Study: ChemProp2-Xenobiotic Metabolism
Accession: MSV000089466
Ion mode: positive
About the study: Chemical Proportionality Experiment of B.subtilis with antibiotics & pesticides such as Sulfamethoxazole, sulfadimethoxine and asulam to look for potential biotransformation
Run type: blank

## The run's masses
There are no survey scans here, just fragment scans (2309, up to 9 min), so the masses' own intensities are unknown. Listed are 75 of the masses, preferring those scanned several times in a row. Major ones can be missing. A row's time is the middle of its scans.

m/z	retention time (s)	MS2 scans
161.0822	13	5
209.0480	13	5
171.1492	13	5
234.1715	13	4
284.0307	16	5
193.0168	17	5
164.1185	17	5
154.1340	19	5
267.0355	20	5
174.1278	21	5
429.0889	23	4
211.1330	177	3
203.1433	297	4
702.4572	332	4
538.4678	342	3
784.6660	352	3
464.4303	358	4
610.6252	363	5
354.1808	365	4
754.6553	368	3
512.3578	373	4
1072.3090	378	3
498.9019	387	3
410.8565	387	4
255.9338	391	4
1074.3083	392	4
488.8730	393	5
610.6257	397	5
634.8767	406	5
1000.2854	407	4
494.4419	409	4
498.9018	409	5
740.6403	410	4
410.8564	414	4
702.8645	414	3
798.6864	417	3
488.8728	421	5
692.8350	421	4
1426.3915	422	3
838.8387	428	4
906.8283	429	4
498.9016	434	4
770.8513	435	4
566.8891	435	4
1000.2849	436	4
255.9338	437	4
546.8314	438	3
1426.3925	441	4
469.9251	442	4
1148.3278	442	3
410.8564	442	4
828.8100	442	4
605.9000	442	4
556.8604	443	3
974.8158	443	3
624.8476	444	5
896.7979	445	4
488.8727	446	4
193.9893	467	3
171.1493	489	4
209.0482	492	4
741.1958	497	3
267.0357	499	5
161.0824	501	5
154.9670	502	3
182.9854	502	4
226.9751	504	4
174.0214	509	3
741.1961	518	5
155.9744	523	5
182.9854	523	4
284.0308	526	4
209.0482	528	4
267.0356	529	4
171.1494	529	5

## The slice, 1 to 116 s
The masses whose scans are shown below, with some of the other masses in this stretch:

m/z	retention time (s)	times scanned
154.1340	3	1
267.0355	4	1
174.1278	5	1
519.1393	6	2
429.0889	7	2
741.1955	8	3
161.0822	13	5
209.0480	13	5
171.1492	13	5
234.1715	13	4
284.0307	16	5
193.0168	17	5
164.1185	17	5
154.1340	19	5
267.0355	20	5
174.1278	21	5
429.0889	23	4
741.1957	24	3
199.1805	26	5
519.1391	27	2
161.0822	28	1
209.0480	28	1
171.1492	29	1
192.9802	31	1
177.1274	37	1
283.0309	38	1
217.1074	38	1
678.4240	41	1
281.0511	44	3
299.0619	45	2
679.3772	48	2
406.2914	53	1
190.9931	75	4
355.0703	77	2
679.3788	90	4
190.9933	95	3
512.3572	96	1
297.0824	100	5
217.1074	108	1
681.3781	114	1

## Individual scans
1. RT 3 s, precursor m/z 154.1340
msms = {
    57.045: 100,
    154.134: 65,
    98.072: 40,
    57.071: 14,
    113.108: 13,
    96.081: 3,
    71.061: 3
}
C8H16N3+; most likely C8H15N3 as [M+H]+. No structure assigned.
Peak formulas, by exact mass: 57.045 C2H5N2+; 57.071 C4H9+; 98.072 C4H8N3+; 113.108 C6H13N2+; 154.134 C8H16N3+ precursor

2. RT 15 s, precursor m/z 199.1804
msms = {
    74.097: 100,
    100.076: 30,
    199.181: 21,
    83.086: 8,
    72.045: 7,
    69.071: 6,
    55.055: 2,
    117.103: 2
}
C11H23N2O+; most likely C11H22N2O as [M+H]+. No structure assigned.
Candidates for C11H22N2O [M+H]+, with the chance of each: 3-cyclohexyl-1,1-diethylurea, CCN(CC)C(=O)NC1CCCCC1: 20%; none of these: 80%
Peak formulas, by exact mass: 69.071 C5H9+; 72.045 C3H6NO+; 74.097 C4H12N+; 83.086 C6H11+; 100.076 C5H10NO+; 199.181 C11H23N2O+ precursor

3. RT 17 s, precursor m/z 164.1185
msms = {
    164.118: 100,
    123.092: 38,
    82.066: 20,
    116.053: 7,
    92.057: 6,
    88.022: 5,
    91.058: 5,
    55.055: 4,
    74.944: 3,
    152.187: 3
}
Composition C9H14N3+; not identified further.
Peak formulas, by exact mass: 55.055 C4H7+; 82.066 C5H8N+; 123.092 C7H11N2+; 164.118 C9H14N3+ precursor

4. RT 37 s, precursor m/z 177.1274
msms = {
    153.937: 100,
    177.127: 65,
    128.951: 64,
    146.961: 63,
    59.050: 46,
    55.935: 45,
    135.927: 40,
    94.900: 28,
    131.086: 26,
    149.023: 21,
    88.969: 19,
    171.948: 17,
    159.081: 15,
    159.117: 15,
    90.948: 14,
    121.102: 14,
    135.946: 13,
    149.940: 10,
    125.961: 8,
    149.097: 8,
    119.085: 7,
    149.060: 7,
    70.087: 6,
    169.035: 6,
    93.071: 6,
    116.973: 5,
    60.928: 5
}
C12H17O+; most likely C12H16O as [M+H]+. No structure assigned. Some main peaks are unassigned, so the spectrum may be mixed.

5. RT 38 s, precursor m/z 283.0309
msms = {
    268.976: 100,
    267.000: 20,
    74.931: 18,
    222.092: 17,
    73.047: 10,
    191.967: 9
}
Likely inorganic or metal-containing ion.

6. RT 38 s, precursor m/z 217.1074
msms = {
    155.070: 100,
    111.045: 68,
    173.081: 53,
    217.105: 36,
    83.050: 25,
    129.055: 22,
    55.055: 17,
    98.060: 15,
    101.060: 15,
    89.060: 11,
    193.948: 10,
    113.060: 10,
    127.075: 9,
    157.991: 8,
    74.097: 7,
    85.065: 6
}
[M+H]+ of C10H16O5; a weak lead is Lactone G (AA-DEG), O=C1CCCCC(=O)OCCOCCO1 or something close to it.
Candidates for C10H16O5 [M+H]+, with the chance of each: Lactone G (AA-DEG), O=C1CCCCC(=O)OCCOCCO1: 30%; none of these: 70%
Peak formulas, by exact mass: 55.055 C4H7+; 83.050 C5H7O+; 85.065 C5H9O+; 89.060 C4H9O2+; 101.060 C5H9O2+; 111.045 C6H7O2+; 113.060 C6H9O2+; 127.075 C7H11O2+; 129.055 C6H9O3+; 155.070 C8H11O3+; 173.081 C8H13O4+; 217.105 C10H17O5+ precursor

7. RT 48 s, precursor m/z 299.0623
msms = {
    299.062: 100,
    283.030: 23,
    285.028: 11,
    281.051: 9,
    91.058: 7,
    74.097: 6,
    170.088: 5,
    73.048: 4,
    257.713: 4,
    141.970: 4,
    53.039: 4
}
Likely metal adduct ion.

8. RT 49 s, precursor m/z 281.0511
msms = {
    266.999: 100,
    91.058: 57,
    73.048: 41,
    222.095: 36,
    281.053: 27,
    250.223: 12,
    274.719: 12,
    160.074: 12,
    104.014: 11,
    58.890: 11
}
Likely siloxane background ion.

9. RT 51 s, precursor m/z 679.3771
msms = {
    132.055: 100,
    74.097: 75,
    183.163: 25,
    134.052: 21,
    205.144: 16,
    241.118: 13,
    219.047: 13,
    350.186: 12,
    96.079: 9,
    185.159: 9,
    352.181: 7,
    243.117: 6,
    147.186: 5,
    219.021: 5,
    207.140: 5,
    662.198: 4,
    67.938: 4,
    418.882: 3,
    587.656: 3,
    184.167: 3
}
By mass alone: 132.055 C7H6N3+, 74.097 C4H12N+. Formula: undetermined. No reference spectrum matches.

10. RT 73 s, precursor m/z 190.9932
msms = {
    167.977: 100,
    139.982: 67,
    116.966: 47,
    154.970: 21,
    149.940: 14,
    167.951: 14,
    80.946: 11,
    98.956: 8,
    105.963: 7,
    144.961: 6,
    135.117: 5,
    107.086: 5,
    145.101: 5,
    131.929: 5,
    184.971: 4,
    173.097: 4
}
Likely inorganic or metal-containing ion.

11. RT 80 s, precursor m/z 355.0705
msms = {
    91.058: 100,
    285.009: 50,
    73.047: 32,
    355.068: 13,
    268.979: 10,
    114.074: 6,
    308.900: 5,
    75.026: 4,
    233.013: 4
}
Likely siloxane background ion.

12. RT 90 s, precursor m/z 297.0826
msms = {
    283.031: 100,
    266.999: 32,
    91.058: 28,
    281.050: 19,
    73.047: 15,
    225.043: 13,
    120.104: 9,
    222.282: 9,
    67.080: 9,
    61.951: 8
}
Reads as iron adduct ion (FeC10H25O4S+).

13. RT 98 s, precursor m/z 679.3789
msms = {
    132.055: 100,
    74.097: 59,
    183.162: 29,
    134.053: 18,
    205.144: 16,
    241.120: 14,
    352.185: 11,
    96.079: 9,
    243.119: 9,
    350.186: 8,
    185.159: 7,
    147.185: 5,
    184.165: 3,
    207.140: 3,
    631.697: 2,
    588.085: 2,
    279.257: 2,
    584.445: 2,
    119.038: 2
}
By mass alone: 132.055 C7H6N3+, 74.097 C4H12N+. Formula: undetermined. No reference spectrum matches.

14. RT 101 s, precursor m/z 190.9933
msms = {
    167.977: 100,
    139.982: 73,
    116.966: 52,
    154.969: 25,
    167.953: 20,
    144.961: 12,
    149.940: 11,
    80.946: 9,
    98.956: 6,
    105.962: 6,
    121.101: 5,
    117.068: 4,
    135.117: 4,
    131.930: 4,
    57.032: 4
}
Likely inorganic or metal-containing ion.

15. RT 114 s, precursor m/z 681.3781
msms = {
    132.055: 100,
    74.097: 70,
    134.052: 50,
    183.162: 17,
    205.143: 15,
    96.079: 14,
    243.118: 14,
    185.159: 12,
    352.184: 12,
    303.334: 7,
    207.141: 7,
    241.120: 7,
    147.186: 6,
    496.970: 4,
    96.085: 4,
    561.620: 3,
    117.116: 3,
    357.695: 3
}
By mass alone: 132.055 C7H6N3+, 74.097 C4H12N+. Formula: undetermined. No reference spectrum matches.

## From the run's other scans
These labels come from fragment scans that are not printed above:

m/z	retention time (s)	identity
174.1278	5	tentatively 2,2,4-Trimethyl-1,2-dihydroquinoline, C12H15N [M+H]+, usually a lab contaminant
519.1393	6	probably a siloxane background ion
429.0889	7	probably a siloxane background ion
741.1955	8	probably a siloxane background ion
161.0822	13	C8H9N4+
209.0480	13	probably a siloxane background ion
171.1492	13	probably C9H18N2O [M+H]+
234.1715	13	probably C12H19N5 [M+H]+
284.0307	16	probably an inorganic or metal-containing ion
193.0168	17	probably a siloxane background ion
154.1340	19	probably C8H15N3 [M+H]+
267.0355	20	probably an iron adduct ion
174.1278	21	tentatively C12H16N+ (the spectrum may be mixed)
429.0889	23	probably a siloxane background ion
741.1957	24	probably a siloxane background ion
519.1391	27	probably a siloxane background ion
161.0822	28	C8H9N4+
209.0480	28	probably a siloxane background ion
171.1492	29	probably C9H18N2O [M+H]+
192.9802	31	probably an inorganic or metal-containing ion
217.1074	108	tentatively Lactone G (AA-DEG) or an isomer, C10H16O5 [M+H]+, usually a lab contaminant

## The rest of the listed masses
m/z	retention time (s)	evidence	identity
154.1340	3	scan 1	probably C8H15N3 [M+H]+
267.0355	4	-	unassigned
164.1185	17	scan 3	C9H14N3+
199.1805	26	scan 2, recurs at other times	probably C11H22N2O [M+H]+ (perhaps background, or a peak's tail)
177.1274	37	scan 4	probably C12H16O [M+H]+ (the spectrum may be mixed)
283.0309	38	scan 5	probably an inorganic or metal-containing ion
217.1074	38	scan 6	tentatively Lactone G (AA-DEG) or an isomer, C10H16O5 [M+H]+, usually a lab contaminant
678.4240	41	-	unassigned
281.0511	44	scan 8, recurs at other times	probably a siloxane background ion (perhaps background, or a peak's tail)
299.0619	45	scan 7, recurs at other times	probably a metal adduct ion (perhaps background, or a peak's tail)
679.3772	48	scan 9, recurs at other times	unassigned (perhaps background, or a peak's tail)
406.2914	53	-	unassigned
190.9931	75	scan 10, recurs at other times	probably an inorganic or metal-containing ion (perhaps background, or a peak's tail)
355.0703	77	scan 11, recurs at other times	probably a siloxane background ion (perhaps background, or a peak's tail)
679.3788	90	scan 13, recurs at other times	unassigned (perhaps background, or a peak's tail)
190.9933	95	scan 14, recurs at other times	probably an inorganic or metal-containing ion (perhaps background, or a peak's tail)
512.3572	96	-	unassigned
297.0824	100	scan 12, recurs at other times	probably an iron adduct ion (perhaps background, or a peak's tail)
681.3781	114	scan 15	unassigned